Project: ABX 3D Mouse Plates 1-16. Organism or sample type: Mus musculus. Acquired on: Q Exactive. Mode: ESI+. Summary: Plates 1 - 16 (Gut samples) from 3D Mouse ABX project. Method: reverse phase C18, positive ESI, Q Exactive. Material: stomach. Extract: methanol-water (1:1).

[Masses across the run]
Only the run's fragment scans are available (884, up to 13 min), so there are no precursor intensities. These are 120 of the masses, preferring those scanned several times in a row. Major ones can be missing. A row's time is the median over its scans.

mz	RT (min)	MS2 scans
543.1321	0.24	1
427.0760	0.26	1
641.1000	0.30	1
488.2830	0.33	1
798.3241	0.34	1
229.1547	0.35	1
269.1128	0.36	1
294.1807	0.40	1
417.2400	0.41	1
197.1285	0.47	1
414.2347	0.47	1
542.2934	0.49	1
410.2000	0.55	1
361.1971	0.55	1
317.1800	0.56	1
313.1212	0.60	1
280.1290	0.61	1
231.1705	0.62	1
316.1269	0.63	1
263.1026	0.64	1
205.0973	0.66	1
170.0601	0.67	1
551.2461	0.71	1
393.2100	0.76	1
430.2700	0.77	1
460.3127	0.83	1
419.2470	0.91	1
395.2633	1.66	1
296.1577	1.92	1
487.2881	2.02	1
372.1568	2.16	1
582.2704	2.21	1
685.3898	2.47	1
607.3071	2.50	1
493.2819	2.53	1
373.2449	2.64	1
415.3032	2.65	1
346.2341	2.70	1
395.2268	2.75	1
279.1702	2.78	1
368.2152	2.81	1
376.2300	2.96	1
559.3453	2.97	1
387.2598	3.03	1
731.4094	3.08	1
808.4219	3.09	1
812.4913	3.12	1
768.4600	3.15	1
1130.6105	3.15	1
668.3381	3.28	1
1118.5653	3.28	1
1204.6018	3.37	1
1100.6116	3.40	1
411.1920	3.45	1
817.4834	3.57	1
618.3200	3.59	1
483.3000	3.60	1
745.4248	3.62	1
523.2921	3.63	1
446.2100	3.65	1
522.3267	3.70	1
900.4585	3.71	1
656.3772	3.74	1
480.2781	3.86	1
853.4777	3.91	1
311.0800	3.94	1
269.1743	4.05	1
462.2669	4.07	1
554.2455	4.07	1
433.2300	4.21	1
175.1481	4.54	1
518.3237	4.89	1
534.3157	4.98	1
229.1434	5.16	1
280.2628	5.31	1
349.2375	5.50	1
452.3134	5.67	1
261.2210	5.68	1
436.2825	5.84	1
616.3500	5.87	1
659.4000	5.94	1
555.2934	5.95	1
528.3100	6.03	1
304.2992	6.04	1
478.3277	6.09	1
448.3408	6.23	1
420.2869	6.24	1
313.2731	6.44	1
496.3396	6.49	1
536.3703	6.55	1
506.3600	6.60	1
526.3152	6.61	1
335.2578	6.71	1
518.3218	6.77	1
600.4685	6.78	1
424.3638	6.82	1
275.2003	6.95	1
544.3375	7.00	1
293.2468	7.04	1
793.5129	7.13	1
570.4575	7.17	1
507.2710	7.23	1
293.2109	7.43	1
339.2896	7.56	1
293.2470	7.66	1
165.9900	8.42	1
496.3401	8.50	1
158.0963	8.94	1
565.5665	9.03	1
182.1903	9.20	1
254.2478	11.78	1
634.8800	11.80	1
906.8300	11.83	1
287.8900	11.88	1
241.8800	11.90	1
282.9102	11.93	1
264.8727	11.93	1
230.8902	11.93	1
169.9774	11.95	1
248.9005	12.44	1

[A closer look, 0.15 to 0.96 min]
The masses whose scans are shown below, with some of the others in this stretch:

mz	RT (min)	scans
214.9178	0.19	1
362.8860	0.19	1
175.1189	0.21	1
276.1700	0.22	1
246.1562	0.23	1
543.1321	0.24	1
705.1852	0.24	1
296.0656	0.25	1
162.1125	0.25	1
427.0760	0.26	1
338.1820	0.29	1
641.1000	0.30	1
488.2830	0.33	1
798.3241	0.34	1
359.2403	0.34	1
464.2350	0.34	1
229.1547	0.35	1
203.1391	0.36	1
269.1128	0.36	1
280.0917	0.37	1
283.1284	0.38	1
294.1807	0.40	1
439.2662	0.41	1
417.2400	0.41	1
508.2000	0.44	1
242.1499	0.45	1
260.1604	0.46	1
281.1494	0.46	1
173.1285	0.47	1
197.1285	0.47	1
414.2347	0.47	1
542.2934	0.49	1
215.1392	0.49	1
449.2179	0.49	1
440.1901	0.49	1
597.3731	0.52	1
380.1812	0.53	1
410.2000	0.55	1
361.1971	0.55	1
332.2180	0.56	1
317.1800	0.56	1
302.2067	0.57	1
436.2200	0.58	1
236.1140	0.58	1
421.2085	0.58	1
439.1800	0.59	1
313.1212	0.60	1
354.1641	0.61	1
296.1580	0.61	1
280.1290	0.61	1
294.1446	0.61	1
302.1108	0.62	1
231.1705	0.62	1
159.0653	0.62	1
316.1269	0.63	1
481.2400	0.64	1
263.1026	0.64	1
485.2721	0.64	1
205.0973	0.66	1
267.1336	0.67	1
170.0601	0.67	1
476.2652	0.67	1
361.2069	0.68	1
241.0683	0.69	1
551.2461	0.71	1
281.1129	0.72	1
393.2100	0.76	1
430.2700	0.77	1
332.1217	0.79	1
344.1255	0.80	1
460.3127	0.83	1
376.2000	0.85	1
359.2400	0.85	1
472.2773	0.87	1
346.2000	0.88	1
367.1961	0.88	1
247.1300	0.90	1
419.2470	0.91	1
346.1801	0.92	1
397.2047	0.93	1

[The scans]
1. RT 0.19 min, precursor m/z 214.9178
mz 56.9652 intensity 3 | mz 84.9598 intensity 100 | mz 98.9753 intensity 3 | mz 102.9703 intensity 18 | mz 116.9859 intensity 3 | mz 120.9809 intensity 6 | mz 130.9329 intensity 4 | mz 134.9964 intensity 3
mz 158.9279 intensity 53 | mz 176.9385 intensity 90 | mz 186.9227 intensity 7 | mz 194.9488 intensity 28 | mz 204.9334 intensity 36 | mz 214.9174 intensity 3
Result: Likely inorganic or metal-containing ion.

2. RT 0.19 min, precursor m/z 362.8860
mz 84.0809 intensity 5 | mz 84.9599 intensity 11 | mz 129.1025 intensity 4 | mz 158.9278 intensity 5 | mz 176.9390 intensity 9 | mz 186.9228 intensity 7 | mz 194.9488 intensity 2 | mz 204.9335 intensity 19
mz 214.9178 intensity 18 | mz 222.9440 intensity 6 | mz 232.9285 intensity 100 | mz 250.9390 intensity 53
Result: Likely inorganic or metal-containing ion.

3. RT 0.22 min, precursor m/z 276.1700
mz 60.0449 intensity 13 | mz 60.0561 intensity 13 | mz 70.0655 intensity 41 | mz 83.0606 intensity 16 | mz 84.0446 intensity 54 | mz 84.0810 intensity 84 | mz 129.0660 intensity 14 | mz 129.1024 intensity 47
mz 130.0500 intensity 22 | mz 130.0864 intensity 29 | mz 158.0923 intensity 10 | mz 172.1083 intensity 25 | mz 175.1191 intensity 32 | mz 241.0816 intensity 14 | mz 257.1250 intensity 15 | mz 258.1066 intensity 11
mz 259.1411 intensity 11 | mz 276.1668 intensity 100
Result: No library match. Formula candidates: C15H22N3O2+ 0.81. Top candidate: [M+H]+ of C15H21N3O2. Under C15H22N3O2+: assigned product ions: 172.1083 C7H14N3O2+, 158.0923 C6H12N3O2+, 130.0864 C6H12NO2+, 129.1024 C6H13N2O+, 129.0660 C5H9N2O2+, 84.0810 C5H10N+, 84.0446 C4H6NO+, 83.0606 C4H7N2+, 70.0655 C4H8N+, 60.0449 C2H6NO+.

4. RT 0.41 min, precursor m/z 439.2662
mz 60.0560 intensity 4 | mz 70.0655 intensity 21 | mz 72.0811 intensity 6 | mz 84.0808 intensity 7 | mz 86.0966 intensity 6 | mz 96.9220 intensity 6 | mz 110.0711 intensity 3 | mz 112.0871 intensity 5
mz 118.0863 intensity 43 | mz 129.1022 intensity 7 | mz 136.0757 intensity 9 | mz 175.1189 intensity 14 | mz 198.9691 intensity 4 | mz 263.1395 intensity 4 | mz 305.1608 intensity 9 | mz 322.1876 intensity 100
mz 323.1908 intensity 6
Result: Tentative composition C20H35N6O5+. This ion alone may not settle the call.
Peak formulas, by exact mass:
- m/z 322.1876 C15H24N5O3+
- m/z 305.1608 C15H21N4O3+
- m/z 175.1189 C6H15N4O2+
- m/z 136.0757 C8H10NO+
- m/z 129.1022 C6H13N2O+
- m/z 118.0863 C5H12NO2+
- m/z 112.0871 C5H10N3+
- m/z 86.0966 C5H12N+
- m/z 84.0808 C5H10N+
- m/z 72.0811 C4H10N+
- m/z 70.0655 C4H8N+

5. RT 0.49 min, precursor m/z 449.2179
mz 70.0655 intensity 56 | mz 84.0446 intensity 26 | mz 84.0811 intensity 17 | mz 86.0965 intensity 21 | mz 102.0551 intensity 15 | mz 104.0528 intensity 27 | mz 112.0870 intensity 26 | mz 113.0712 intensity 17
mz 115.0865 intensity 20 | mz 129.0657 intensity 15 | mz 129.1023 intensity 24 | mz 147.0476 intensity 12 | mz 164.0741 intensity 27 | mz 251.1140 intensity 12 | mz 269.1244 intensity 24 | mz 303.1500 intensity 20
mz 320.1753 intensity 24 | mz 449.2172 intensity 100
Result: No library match. Formula: undetermined. Neutral losses: C5H7NO3 to 320.1753. Low-mass fragments fit 129.1023 C6H13N2O+, 129.0657 C5H9N2O2+, 115.0865 C5H11N2O+, 113.0712 C5H9N2O+, 112.0870 C5H10N3+, 102.0551 C4H8NO2+, 86.0965 C5H12N+, 84.0811 C5H10N+, 84.0446 C4H6NO+, 70.0655 C4H8N+. Often a marker: 86.0965 (leucine or isoleucine immonium), 84.0811 (lysine or pipecolate immonium), 84.0446 (glutamate or glutamine fragment); isomers are possible.

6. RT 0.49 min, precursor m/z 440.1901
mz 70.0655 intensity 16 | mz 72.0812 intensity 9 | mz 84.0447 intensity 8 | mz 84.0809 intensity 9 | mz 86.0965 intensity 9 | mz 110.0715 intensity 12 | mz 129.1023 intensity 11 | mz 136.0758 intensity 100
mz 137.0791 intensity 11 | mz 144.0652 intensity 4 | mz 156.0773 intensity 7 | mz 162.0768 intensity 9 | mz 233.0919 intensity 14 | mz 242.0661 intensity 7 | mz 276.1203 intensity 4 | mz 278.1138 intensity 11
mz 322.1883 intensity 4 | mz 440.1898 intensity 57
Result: Ion C17H31KN5O6+, likely [M+K]+ of C17H31N5O6; structure open. Class: Polypeptides. This ion alone may not settle the call.
Peak formulas, by exact mass:
- m/z 440.1898 C17H31KN5O6+ precursor
- m/z 233.0919 C12H13N2O3+
- m/z 156.0773 C6H10N3O2+
- m/z 136.0758 C8H10NO+
- m/z 129.1023 C6H13N2O+
- m/z 110.0715 C5H8N3+
- m/z 86.0965 C5H12N+
- m/z 84.0809 C5H10N+
- m/z 84.0447 C4H6NO+
- m/z 72.0812 C4H10N+
- m/z 70.0655 C4H8N+

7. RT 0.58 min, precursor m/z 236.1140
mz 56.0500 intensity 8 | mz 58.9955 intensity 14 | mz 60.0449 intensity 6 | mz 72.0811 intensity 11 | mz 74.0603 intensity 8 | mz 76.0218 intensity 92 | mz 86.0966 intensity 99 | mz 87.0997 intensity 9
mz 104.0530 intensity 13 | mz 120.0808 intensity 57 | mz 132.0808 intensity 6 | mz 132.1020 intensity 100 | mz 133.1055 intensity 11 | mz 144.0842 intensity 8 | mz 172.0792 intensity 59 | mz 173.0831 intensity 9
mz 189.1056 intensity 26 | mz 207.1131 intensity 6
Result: Ion C9H19N2O3S+, likely [M+H]+ of C9H18N2O3S; structure open. Class: Carboxylic acids and derivatives. What was isolated is the M+1 isotope of that ion.

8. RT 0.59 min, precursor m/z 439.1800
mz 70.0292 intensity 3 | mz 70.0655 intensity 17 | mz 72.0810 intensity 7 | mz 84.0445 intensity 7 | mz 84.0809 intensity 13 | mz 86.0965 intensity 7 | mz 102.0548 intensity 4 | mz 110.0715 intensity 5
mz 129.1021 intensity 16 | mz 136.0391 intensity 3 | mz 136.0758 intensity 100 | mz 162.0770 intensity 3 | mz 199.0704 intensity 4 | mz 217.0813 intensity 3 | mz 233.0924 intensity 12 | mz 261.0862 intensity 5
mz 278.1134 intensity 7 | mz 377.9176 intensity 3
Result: Ion C19H27N4O8+, likely [M+H]+ of C19H26N4O8; structure open.
Peak formulas, by exact mass:
- m/z 278.1134 C13H16N3O4+
- m/z 261.0862 C13H13N2O4+
- m/z 233.0924 C12H13N2O3+
- m/z 136.0758 C8H10NO+
- m/z 129.1021 C6H13N2O+
- m/z 110.0715 C5H8N3+
- m/z 102.0548 C4H8NO2+
- m/z 86.0965 C5H12N+
- m/z 84.0809 C5H10N+
- m/z 84.0445 C4H6NO+
- m/z 72.0810 C4H10N+
- m/z 70.0655 C4H8N+

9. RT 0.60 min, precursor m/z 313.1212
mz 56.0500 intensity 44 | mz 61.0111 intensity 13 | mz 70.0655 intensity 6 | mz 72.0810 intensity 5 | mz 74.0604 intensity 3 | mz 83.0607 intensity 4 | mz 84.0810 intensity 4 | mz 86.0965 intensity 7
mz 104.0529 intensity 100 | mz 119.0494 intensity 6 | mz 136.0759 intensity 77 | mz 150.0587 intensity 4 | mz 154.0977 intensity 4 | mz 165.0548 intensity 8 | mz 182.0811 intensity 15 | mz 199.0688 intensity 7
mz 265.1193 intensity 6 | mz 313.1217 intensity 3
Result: Likely Methionyl-tyrosine, CSCCC(N)C(=O)NC(Cc1ccc(O)cc1)C(=O)O or a close isomer (C14H20N2O4S, [M+H]+). Class: Carboxylic acids and derivatives.
Peak formulas, by exact mass:
- m/z 313.1217 C14H21N2O4S+ precursor
- m/z 265.1193 C13H17N2O4+ (CH4S lost)
- m/z 182.0811 C9H12NO3+
- m/z 165.0548 C9H9O3+
- m/z 150.0587 C5H12NO2S+
- m/z 136.0759 C8H10NO+
- m/z 119.0494 C8H7O+
- m/z 104.0529 C4H10NS+
- m/z 86.0965 C5H12N+
- m/z 72.0810 C4H10N+
- m/z 70.0655 C4H8N+
- m/z 61.0111 C2H5S+
- m/z 56.0500 C3H6N+

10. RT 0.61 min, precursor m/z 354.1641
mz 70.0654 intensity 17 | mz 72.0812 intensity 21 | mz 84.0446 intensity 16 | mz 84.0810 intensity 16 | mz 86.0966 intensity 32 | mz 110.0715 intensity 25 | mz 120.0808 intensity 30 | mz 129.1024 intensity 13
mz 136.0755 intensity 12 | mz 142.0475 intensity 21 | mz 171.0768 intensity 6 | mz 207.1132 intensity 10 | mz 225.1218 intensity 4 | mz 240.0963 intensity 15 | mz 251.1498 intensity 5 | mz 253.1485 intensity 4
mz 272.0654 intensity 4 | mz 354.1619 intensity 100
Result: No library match. Formula: undetermined. Neutral losses: C5H7NO3 to 225.1218. Low-mass fragments fit 171.0768 C7H11N2O3+, 129.1024 C6H13N2O+, 120.0808 C8H10N+, 110.0715 C5H8N3+, 86.0966 C5H12N+, 84.0810 C5H10N+, 84.0446 C4H6NO+, 72.0812 C4H10N+, 70.0654 C4H8N+. Often a marker: 120.0808 (phenylalanine immonium), 110.0715 (histidine immonium), 86.0966 (leucine or isoleucine immonium); isomers are possible.

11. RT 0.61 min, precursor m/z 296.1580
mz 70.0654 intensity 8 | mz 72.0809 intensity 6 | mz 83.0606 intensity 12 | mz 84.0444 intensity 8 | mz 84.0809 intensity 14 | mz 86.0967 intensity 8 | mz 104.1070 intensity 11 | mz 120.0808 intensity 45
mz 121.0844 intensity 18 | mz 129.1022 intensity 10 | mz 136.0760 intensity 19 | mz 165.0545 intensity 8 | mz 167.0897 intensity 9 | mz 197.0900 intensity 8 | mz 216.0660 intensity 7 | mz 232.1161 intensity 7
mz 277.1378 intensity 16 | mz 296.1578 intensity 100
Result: Ion C12H23N3NaO4+, likely [M+Na]+ of C12H23N3O4; structure open. This scan alone may not settle the call.
Peak formulas, by exact mass:
- m/z 296.1578 C12H23N3NaO4+ precursor
- m/z 197.0900 C7H14N2NaO3+ (C5H9NO lost)
- m/z 165.0545 C9H9O3+
- m/z 136.0760 C8H10NO+
- m/z 129.1022 C6H13N2O+
- m/z 120.0808 C8H10N+
- m/z 104.1070 C5H14NO+
- m/z 86.0967 C5H12N+
- m/z 84.0809 C5H10N+
- m/z 84.0444 C4H6NO+
- m/z 83.0606 C4H7N2+
- m/z 72.0809 C4H10N+
- m/z 70.0654 C4H8N+

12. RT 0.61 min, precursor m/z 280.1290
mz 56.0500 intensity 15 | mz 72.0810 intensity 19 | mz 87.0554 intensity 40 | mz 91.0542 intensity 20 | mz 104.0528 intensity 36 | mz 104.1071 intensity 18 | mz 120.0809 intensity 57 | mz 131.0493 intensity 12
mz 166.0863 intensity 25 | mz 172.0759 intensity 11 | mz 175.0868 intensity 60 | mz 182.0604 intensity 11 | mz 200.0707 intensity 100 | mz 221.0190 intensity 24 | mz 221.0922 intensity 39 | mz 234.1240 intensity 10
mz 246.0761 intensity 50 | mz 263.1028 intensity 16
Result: Level 2: asparaginyl-phenylalanine | C13H17N3O4 | [M+H]+ | NC(=O)CC(N)C(=O)NC(Cc1ccccc1)C(=O)O Isomers are not excluded. Class: Organic acids and derivatives > Carboxylic acids and derivatives.
Peak formulas, by exact mass:
- m/z 263.1028 C13H15N2O4+ (NH3 lost)
- m/z 234.1240 C12H16N3O2+ (CH2O2 lost)
- m/z 221.0922 C11H13N2O3+ (*C(N)C(=O)NC(Cc1ccccc1)C(=O)O)
- m/z 200.0707 C12H10NO2+
- m/z 182.0604 C12H8NO+
- m/z 175.0868 C10H11N2O+
- m/z 172.0759 C11H10NO+
- m/z 166.0863 C9H12NO2+ (*NC(Cc1ccccc1)C(=O)O)
- m/z 131.0493 C9H7O+
- m/z 120.0809 C8H10N+ phenylalanine immonium
- m/z 91.0542 C7H7+ benzyl/tropylium
- m/z 87.0554 C3H7N2O+
- m/z 72.0810 C4H10N+

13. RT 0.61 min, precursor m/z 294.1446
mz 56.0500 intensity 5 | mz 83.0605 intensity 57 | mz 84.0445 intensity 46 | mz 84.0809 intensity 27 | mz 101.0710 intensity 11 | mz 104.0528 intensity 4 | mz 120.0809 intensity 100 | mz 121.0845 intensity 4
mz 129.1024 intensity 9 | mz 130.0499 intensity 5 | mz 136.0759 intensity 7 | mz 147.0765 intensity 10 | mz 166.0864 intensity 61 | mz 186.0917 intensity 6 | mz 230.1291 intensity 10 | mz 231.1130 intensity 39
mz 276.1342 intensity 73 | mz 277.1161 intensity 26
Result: [M+H]+ of C14H19N3O4; a weak lead is Gln-Phe, NC(=O)CCC(N)C(=O)NC(Cc1ccccc1)C(=O)O or something close to it. Class: Carboxylic acids and derivatives.
Peak formulas, by exact mass:
- m/z 276.1342 C14H18N3O3+ (H2O lost)
- m/z 231.1130 C13H15N2O2+ (CH5NO2 lost)
- m/z 230.1291 C13H16N3O+ (CH2O2 + H2O lost)
- m/z 186.0917 C12H12NO+
- m/z 166.0864 C9H12NO2+
- m/z 147.0765 C5H11N2O3+
- m/z 136.0759 C8H10NO+
- m/z 130.0499 C5H8NO3+
- m/z 129.1024 C6H13N2O+
- m/z 120.0809 C8H10N+
- m/z 101.0710 C4H9N2O+
- m/z 84.0809 C5H10N+
- m/z 84.0445 C4H6NO+
- m/z 83.0605 C4H7N2+
- m/z 56.0500 C3H6N+

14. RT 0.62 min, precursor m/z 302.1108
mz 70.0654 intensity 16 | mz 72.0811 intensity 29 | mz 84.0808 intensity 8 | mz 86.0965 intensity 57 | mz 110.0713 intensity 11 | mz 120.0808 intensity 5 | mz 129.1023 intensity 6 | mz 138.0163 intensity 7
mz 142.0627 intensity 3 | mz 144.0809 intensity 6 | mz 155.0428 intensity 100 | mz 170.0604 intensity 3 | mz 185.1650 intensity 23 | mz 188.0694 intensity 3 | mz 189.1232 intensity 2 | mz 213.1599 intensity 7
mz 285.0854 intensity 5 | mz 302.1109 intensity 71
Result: Elutes with scan 12, and the two masses fit one molecule, C13H17N3O4, as [M+H]+ there and [M+Na]+ here. Without that clue: [M+Na]+ of C13H17N3O4; a weak lead is Phe-Asn, NC(=O)CC(NC(=O)C(N)Cc1ccccc1)C(=O)O or something close to it. Class: Carboxylic acids and derivatives.
Peak formulas, by exact mass:
- m/z 302.1109 C13H17N3NaO4+ precursor
- m/z 285.0854 C13H14N2NaO4+ (NH3 lost)
- m/z 155.0428 C4H8N2NaO3+
- m/z 144.0809 C10H10N+
- m/z 138.0163 C4H5NNaO3+
- m/z 129.1023 C6H13N2O+
- m/z 120.0808 C8H10N+
- m/z 110.0713 C5H8N3+
- m/z 86.0965 C5H12N+
- m/z 84.0808 C5H10N+
- m/z 72.0811 C4H10N+
- m/z 70.0654 C4H8N+

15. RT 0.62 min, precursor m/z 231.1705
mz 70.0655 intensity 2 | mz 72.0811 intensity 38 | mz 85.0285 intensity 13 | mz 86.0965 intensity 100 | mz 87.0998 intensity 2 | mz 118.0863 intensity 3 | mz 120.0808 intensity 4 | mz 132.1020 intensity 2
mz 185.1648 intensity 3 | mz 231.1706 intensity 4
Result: [M+H]+ of C11H22N2O3; a weak lead is H-Ile-Val-OH, CCC(C)C(N)C(=O)NC(C(=O)O)C(C)C or something close to it. Class: Carboxylic acids and derivatives.
Peak formulas, by exact mass:
- m/z 231.1706 C11H23N2O3+ precursor
- m/z 86.0965 C5H12N+
- m/z 85.0285 C4H5O2+
- m/z 72.0811 C4H10N+

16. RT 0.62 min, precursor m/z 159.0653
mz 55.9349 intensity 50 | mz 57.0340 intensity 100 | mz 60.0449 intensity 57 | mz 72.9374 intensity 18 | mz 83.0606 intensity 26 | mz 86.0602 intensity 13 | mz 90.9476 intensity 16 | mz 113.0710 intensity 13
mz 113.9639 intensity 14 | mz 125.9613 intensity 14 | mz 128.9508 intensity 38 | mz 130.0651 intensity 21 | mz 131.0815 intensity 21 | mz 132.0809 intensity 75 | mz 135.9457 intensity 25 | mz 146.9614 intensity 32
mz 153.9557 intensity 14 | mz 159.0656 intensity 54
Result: Tentative composition C7H11O4+. This scan alone may not settle the call. Some main peaks are unassigned, so the spectrum may be mixed.

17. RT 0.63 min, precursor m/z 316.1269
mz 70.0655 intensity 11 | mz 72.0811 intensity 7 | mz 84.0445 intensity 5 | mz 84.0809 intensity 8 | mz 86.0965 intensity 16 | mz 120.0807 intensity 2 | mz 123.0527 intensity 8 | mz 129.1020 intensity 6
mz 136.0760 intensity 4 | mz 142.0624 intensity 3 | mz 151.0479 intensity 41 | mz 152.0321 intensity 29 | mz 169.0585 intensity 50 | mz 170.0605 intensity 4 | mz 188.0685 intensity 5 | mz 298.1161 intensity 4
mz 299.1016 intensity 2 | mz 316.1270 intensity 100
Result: Comes out with scan 13, and together they fit one molecule, C14H19N3O4, as [M+H]+ there and [M+Na]+ here. Going by this scan only: Likely Phe-Gln, NC(=O)CCC(NC(=O)C(N)Cc1ccccc1)C(=O)O or a close isomer (C14H19N3O4, [M+Na]+). Class: Carboxylic acids and derivatives.
Peak formulas, by exact mass:
- m/z 316.1270 C14H19N3NaO4+ precursor
- m/z 299.1016 C14H16N2NaO4+ (NH3 lost)
- m/z 298.1161 C14H17N3NaO3+ (H2O lost)
- m/z 188.0685 C9H11NNaO2+
- m/z 169.0585 C5H10N2NaO3+
- m/z 152.0321 C5H7NNaO3+
- m/z 151.0479 C5H8N2NaO2+
- m/z 142.0624 C8H9NNa+
- m/z 136.0760 C8H10NO+
- m/z 129.1020 C6H13N2O+
- m/z 123.0527 C4H8N2NaO+
- m/z 86.0965 C5H12N+
- m/z 84.0809 C5H10N+
- m/z 84.0445 C4H6NO+
- m/z 72.0811 C4H10N+
- m/z 70.0655 C4H8N+

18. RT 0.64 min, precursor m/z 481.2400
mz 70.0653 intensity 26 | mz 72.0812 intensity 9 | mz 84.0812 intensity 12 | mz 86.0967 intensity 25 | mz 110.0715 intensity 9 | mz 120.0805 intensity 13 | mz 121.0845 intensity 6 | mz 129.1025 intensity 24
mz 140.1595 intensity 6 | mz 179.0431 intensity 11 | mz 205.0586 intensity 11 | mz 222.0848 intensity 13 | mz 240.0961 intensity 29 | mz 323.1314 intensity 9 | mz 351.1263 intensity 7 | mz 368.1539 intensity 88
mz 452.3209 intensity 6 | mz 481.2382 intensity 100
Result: Tentative composition C19H34N6NaO7+.
Peak formulas, by exact mass:
- m/z 481.2382 C19H34N6NaO7+ precursor
- m/z 368.1539 C13H23N5NaO6+
- m/z 351.1263 C13H20N4NaO6+
- m/z 240.0961 C8H15N3NaO4+
- m/z 222.0848 C8H13N3NaO3+
- m/z 205.0586 C8H10N2NaO3+
- m/z 179.0431 C6H8N2NaO3+
- m/z 129.1025 C6H13N2O+
- m/z 120.0805 C8H10N+
- m/z 110.0715 C5H8N3+
- m/z 86.0967 C5H12N+
- m/z 84.0812 C5H10N+
- m/z 72.0812 C4H10N+
- m/z 70.0653 C4H8N+

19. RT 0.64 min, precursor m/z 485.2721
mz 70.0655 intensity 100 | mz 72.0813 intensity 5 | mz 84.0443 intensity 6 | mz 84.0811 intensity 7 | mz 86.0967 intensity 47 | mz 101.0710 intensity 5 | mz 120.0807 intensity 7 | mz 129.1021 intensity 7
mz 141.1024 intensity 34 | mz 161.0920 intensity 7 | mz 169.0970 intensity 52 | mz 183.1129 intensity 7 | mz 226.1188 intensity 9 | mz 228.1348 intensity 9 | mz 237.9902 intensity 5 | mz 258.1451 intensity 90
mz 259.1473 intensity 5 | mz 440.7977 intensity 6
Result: Ion C21H37N6O7+, likely [M+H]+ of C21H36N6O7; structure open. Class: Polypeptides.
Peak formulas, by exact mass:
- m/z 258.1451 C11H20N3O4+
- m/z 228.1348 C10H18N3O3+
- m/z 226.1188 C10H16N3O3+
- m/z 183.1129 C9H15N2O2+
- m/z 169.0970 C8H13N2O2+
- m/z 161.0920 C6H13N2O3+
- m/z 141.1024 C7H13N2O+
- m/z 129.1021 C6H13N2O+
- m/z 120.0807 C8H10N+
- m/z 101.0710 C4H9N2O+
- m/z 86.0967 C5H12N+
- m/z 84.0811 C5H10N+
- m/z 84.0443 C4H6NO+
- m/z 72.0813 C4H10N+
- m/z 70.0655 C4H8N+

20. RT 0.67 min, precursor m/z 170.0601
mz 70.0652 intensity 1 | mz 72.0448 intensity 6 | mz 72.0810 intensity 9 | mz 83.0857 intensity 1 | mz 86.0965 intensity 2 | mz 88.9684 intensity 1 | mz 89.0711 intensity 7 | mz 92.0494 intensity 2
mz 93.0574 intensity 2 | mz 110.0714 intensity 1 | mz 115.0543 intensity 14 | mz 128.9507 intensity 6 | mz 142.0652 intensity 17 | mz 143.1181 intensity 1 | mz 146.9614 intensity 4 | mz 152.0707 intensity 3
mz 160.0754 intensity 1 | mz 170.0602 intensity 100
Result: [M+H-H2O]+ of C11H9NO2; best candidate, uncertain: Indoleacrylic acid, O=C(O)C=Cc1c[nH]c2ccccc12.

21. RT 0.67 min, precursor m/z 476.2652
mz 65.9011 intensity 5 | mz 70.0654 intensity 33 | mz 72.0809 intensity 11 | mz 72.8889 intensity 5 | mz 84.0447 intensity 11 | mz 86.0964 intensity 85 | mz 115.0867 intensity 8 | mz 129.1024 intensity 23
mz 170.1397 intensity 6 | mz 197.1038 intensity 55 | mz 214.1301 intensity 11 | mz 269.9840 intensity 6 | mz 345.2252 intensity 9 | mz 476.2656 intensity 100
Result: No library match. Formula candidates: C27H34N5O3+ 0.10. Low-mass fragments fit 170.1397 C7H16N5+, 129.1024 C6H13N2O+, 115.0867 C5H11N2O+, 86.0964 C5H12N+, 84.0447 C4H6NO+, 72.0809 C4H10N+, 70.0654 C4H8N+. Often a marker: 86.0964 (leucine or isoleucine immonium), 70.0654 (proline immonium); isomers are possible.

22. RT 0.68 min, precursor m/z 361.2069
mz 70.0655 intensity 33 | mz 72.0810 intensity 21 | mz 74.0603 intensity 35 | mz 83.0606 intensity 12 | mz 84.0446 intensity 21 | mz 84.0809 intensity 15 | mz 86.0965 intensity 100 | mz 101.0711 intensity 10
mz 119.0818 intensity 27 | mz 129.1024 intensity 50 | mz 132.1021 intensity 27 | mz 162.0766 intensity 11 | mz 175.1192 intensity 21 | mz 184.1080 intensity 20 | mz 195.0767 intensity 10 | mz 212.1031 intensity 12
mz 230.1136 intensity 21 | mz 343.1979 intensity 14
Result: [M+H]+ of C15H28N4O6; a weak lead is Gln-Thr-Leu, CC(C)CC(NC(=O)C(NC(=O)C(N)CCC(N)=O)C(C)O)C(=O)O or something close to it.
Ranked candidates for C15H28N4O6 [M+H]+:
- Gln-Thr-Leu, CC(C)CC(NC(=O)C(NC(=O)C(N)CCC(N)=O)C(C)O)C(=O)O 0.30
- Gln-Thr-Ile, CCC(C)C(NC(=O)C(NC(=O)C(N)CCC(N)=O)C(C)O)C(=O)O 0.11
- not listed 0.59
Peak formulas, by exact mass:
- m/z 343.1979 C15H27N4O5+ (H2O lost)
- m/z 230.1136 C9H16N3O4+
- m/z 212.1031 C9H14N3O3+
- m/z 195.0767 C9H11N2O3+
- m/z 184.1080 C8H14N3O2+
- m/z 175.1192 C6H15N4O2+
- m/z 162.0766 C6H12NO4+
- m/z 132.1021 C6H14NO2+
- m/z 129.1024 C6H13N2O+
- m/z 119.0818 C4H11N2O2+
- m/z 101.0711 C4H9N2O+
- m/z 86.0965 C5H12N+
- m/z 84.0809 C5H10N+
- m/z 84.0446 C4H6NO+
- m/z 83.0606 C4H7N2+
- m/z 74.0603 C3H8NO+
- m/z 72.0810 C4H10N+
- m/z 70.0655 C4H8N+

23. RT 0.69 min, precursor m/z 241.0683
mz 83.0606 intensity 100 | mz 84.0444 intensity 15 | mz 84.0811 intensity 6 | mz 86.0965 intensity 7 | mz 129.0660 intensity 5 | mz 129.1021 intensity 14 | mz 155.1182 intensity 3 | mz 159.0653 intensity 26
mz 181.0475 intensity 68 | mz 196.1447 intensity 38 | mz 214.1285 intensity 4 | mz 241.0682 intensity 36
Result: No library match. Formula: undetermined. Neutral losses: C2H4O2 to 181.0475. Low-mass fragments fit 84.0444 C4H6NO+, 83.0606 C4H7N2+.

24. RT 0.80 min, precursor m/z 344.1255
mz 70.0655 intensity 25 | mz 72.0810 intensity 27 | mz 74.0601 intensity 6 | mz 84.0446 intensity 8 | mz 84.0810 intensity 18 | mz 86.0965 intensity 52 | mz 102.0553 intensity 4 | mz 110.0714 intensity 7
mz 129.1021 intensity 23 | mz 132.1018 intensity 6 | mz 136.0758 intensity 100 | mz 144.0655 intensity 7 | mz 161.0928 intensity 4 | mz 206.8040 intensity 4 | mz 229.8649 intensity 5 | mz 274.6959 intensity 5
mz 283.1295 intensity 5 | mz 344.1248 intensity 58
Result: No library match. Formula candidates: C17H18N3O5+ 0.14. Low-mass fragments fit 144.0655 C6H10NO3+, 136.0758 C8H10NO+, 110.0714 C5H8N3+, 86.0965 C5H12N+, 84.0810 C5H10N+, 84.0446 C4H6NO+, 74.0601 C3H8NO+, 72.0810 C4H10N+, 70.0655 C4H8N+. Often a marker: 136.0758 (tyrosine immonium), 86.0965 (leucine or isoleucine immonium), 84.0810 (lysine or pipecolate immonium); isomers are possible.

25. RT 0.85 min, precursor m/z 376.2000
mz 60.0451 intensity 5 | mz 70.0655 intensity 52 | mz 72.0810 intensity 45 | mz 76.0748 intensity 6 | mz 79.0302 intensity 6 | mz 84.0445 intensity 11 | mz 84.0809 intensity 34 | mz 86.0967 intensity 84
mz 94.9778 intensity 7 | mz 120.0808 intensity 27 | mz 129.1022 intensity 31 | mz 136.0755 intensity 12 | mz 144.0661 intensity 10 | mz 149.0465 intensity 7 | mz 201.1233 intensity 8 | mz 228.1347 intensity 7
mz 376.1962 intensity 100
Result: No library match. Formula: undetermined. Low-mass fragments fit 144.0661 C6H10NO3+, 120.0808 C8H10N+, 86.0967 C5H12N+, 84.0809 C5H10N+, 84.0445 C4H6NO+, 72.0810 C4H10N+, 70.0655 C4H8N+, 60.0451 C2H6NO+. Often a marker: 120.0808 (phenylalanine immonium), 86.0967 (leucine or isoleucine immonium), 84.0809 (lysine or pipecolate immonium); isomers are possible.

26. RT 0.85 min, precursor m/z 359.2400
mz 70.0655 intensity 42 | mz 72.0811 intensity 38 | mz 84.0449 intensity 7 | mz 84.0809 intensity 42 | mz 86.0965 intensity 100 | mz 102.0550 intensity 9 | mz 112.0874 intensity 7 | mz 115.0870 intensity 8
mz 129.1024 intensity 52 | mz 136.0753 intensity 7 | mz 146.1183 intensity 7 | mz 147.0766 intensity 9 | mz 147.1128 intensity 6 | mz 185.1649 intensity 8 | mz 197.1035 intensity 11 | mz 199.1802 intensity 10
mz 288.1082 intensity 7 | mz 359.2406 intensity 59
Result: Tentative composition C15H31N6O4+. This spectrum alone may not be enough to confirm it.
Peak formulas, by exact mass:
- m/z 359.2406 C15H31N6O4+ precursor
- m/z 199.1802 C11H23N2O+
- m/z 197.1035 C8H13N4O2+
- m/z 185.1649 C10H21N2O+
- m/z 147.1128 C6H15N2O2+
- m/z 147.0766 C5H11N2O3+
- m/z 146.1183 C7H16NO2+
- m/z 136.0753 C8H10NO+
- m/z 129.1024 C6H13N2O+
- m/z 115.0870 C5H11N2O+
- m/z 112.0874 C5H10N3+
- m/z 102.0550 C4H8NO2+
- m/z 86.0965 C5H12N+
- m/z 84.0809 C5H10N+
- m/z 84.0449 C4H6NO+
- m/z 72.0811 C4H10N+
- m/z 70.0655 C4H8N+

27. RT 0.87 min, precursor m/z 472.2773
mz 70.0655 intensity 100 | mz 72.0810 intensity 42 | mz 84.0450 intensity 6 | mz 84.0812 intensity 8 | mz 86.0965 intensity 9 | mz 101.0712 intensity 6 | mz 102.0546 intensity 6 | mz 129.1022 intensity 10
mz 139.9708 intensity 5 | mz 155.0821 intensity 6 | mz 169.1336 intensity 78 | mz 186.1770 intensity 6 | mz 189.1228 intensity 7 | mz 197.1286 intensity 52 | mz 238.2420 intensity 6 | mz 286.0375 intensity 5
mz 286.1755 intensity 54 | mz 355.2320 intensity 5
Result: Ion C21H38N5O7+, likely [M+H]+ of C21H37N5O7; structure open. Class: Polypeptides.
Peak formulas, by exact mass:
- m/z 286.1755 C13H24N3O4+
- m/z 197.1286 C10H17N2O2+
- m/z 189.1228 C8H17N2O3+
- m/z 169.1336 C9H17N2O+
- m/z 155.0821 C7H11N2O2+
- m/z 129.1022 C6H13N2O+
- m/z 102.0546 C4H8NO2+
- m/z 101.0712 C4H9N2O+
- m/z 86.0965 C5H12N+
- m/z 84.0812 C5H10N+
- m/z 84.0450 C4H6NO+
- m/z 72.0810 C4H10N+
- m/z 70.0655 C4H8N+

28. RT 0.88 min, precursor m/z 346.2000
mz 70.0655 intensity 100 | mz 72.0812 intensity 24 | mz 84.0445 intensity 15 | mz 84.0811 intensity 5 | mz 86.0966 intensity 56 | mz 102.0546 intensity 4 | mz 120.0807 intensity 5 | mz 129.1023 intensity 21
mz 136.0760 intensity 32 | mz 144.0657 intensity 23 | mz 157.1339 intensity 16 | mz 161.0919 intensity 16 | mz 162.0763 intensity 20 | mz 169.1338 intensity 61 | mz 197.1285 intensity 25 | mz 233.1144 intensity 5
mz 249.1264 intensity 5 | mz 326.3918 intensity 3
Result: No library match. Formula: undetermined. Low-mass fragments fit 169.1338 C9H17N2O+, 157.1339 C8H17N2O+, 144.0657 C6H10NO3+, 136.0760 C8H10NO+, 129.1023 C6H13N2O+, 120.0807 C8H10N+, 86.0966 C5H12N+, 84.0811 C5H10N+, 84.0445 C4H6NO+, 72.0812 C4H10N+, 70.0655 C4H8N+. Often a marker: 136.0760 (tyrosine immonium), 86.0966 (leucine or isoleucine immonium), 70.0655 (proline immonium); isomers are possible.

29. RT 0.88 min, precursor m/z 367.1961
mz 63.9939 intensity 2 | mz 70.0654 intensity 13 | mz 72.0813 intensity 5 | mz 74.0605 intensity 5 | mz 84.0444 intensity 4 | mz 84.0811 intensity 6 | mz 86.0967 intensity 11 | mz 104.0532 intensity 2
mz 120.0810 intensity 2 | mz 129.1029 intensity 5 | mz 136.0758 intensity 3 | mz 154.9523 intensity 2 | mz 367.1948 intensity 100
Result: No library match. Formula: undetermined. Low-mass fragments fit 136.0758 C8H10NO+, 129.1029 C6H13N2O+, 120.0810 C8H10N+, 86.0967 C5H12N+, 84.0811 C5H10N+, 84.0444 C4H6NO+, 74.0605 C3H8NO+, 72.0813 C4H10N+, 70.0654 C4H8N+. Often a marker: 136.0758 (tyrosine immonium), 120.0810 (phenylalanine immonium), 86.0967 (leucine or isoleucine immonium); isomers are possible.

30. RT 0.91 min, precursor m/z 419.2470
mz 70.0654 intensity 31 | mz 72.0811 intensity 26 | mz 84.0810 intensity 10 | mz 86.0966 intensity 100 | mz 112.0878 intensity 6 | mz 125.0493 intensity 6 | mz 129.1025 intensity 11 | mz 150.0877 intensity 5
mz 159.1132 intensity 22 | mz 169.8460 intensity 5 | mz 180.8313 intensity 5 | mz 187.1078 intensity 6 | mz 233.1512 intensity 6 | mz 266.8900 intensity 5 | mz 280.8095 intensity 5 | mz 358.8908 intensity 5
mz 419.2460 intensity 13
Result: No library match. Formula: undetermined. Low-mass fragments fit 159.1132 C7H15N2O2+, 129.1025 C6H13N2O+, 86.0966 C5H12N+, 84.0810 C5H10N+, 72.0811 C4H10N+, 70.0654 C4H8N+. Often a marker: 86.0966 (leucine or isoleucine immonium), 70.0654 (proline immonium); isomers are possible.

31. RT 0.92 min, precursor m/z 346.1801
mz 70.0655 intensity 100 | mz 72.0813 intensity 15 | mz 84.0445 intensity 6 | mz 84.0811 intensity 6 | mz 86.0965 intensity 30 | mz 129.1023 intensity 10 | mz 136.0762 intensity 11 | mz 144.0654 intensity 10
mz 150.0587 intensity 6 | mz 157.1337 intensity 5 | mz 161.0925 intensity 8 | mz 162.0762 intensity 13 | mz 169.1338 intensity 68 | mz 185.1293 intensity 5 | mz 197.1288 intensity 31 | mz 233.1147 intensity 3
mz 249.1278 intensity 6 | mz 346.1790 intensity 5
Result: Likely Pro-Val-Met, CSCCC(NC(=O)C(NC(=O)C1CCCN1)C(C)C)C(=O)O or a close isomer (C15H27N3O4S, [M+H]+). Class: Carboxylic acids and derivatives.
Peak formulas, by exact mass:
- m/z 346.1790 C15H28N3O4S+ precursor
- m/z 249.1278 C10H21N2O3S+ (C5H7NO lost)
- m/z 197.1288 C10H17N2O2+
- m/z 185.1293 C9H17N2O2+
- m/z 169.1338 C9H17N2O+
- m/z 162.0762 C6H12NO4+
- m/z 161.0925 C6H13N2O3+
- m/z 157.1337 C8H17N2O+
- m/z 150.0587 C5H12NO2S+
- m/z 144.0654 C6H10NO3+
- m/z 136.0762 C8H10NO+
- m/z 129.1023 C6H13N2O+
- m/z 86.0965 C5H12N+
- m/z 84.0811 C5H10N+
- m/z 84.0445 C4H6NO+
- m/z 72.0813 C4H10N+
- m/z 70.0655 C4H8N+

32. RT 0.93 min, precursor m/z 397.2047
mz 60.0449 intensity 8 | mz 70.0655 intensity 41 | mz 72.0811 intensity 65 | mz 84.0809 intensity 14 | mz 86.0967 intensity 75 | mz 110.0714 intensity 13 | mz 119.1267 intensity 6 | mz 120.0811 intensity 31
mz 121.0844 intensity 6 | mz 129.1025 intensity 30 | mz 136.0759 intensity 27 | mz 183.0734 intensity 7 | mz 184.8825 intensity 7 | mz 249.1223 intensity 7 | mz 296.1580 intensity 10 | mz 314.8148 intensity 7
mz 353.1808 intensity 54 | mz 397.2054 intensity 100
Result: Tentative composition C16H30N4NaO6+.
Peak formulas, by exact mass:
- m/z 397.2054 C16H30N4NaO6+ precursor
- m/z 296.1580 C12H23N3NaO4+
- m/z 249.1223 C11H18N2NaO3+
- m/z 136.0759 C8H10NO+
- m/z 129.1025 C6H13N2O+
- m/z 120.0811 C8H10N+
- m/z 110.0714 C5H8N3+
- m/z 86.0967 C5H12N+
- m/z 84.0809 C5H10N+
- m/z 72.0811 C4H10N+
- m/z 70.0655 C4H8N+
- m/z 60.0449 C2H6NO+

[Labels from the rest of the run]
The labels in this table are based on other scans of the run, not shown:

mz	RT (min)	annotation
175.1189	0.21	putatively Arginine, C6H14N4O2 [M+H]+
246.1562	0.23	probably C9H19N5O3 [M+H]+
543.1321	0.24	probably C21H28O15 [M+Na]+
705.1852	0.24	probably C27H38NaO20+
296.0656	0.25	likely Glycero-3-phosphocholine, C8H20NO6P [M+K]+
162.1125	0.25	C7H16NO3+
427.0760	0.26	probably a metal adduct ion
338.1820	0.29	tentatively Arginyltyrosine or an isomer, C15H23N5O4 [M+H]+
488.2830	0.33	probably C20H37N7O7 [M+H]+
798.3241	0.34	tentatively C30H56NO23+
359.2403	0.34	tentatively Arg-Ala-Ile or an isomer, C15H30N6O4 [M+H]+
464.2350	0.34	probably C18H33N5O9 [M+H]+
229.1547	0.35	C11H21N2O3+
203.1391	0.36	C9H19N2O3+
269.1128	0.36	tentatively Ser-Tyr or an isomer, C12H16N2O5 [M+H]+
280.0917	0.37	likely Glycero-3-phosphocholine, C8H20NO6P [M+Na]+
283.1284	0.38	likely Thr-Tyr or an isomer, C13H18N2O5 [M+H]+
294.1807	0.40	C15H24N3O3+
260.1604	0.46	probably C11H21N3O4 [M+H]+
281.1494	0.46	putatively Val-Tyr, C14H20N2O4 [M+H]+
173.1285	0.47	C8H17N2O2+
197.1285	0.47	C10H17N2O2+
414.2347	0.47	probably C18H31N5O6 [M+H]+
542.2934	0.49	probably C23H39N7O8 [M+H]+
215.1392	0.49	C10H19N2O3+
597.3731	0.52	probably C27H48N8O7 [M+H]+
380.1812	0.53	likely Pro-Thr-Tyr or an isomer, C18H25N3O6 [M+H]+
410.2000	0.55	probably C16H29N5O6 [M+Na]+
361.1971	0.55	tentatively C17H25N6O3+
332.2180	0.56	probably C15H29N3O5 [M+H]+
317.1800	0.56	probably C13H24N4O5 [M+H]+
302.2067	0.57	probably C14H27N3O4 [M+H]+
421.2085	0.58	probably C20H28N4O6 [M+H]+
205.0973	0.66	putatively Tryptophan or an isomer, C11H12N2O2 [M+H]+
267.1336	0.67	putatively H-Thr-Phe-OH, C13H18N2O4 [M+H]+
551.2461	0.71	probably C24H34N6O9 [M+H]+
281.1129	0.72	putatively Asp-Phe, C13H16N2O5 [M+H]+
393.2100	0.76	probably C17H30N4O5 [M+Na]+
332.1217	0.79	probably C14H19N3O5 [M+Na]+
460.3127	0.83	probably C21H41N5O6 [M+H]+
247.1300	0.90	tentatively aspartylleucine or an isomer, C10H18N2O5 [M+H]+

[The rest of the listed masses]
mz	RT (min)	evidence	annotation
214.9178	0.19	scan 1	probably an inorganic or metal-containing ion
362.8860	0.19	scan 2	probably an inorganic or metal-containing ion
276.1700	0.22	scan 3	unknown
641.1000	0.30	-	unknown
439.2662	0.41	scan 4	tentatively C20H35N6O5+
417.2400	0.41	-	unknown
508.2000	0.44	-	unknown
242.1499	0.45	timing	probably [M+H-H2O]+ of the molecule that gives 260.1604 (C11H21N3O4)
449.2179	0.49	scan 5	unknown
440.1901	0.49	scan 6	probably C17H31N5O6 [M+K]+
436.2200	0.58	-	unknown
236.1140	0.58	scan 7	perhaps an isotope peak of C9H19N2O3S+
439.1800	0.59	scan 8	probably C19H26N4O8 [M+H]+
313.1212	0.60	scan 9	likely Methionyl-tyrosine or an isomer, C14H20N2O4S [M+H]+
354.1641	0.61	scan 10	unknown
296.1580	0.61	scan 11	probably C12H23N3O4 [M+Na]+
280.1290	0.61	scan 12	putatively asparaginyl-phenylalanine, C13H17N3O4 [M+H]+
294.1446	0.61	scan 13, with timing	tentatively Gln-Phe or an isomer, C14H19N3O4 [M+H]+, though it may just be [M+H]+ of the molecule that gives 316.1269 (likely Phe-Gln or an isomer)
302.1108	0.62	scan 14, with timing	tentatively Phe-Asn or an isomer, C13H17N3O4 [M+Na]+, though it may just be [M+Na]+ of the molecule that gives 280.1290 (putatively asparaginyl-phenylalanine)
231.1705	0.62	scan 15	tentatively H-Ile-Val-OH or an isomer, C11H22N2O3 [M+H]+
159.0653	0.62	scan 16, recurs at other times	tentatively C7H11O4+ (the spectrum may be mixed) (perhaps background, or a peak's tail)
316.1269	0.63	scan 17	likely Phe-Gln or an isomer, C14H19N3O4 [M+Na]+
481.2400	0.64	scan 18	tentatively C19H34N6NaO7+
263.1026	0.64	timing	probably [M+H-NH3]+ of the molecule that gives 280.1290 (putatively asparaginyl-phenylalanine)
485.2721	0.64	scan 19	probably C21H36N6O7 [M+H]+
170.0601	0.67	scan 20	tentatively Indoleacrylic acid, C11H9NO2 [M+H-H2O]+
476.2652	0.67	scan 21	unknown
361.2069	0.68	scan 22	tentatively Gln-Thr-Leu or an isomer, C15H28N4O6 [M+H]+
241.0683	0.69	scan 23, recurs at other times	unknown (perhaps background, or a peak's tail)
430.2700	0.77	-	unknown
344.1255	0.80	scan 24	unknown
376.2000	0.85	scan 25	unknown
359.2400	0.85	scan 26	tentatively C15H31N6O4+
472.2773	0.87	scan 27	probably C21H37N5O7 [M+H]+
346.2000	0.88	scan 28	unknown
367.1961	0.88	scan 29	unknown
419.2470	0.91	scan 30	unknown
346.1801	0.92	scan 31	likely Pro-Val-Met or an isomer, C15H27N3O4S [M+H]+
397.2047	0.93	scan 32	tentatively C16H30N4NaO6+

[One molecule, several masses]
- At 0.46 min, 2 masses probably come from one molecule, C11H21N3O4: 260.1604 [M+H]+ and 242.1499 [M+H-H2O]+.
- At 0.61 min, 2 masses probably come from one molecule, putatively asparaginyl-phenylalanine (C13H17N3O4): 280.1290 [M+H]+ and 263.1026 [M+H-NH3]+.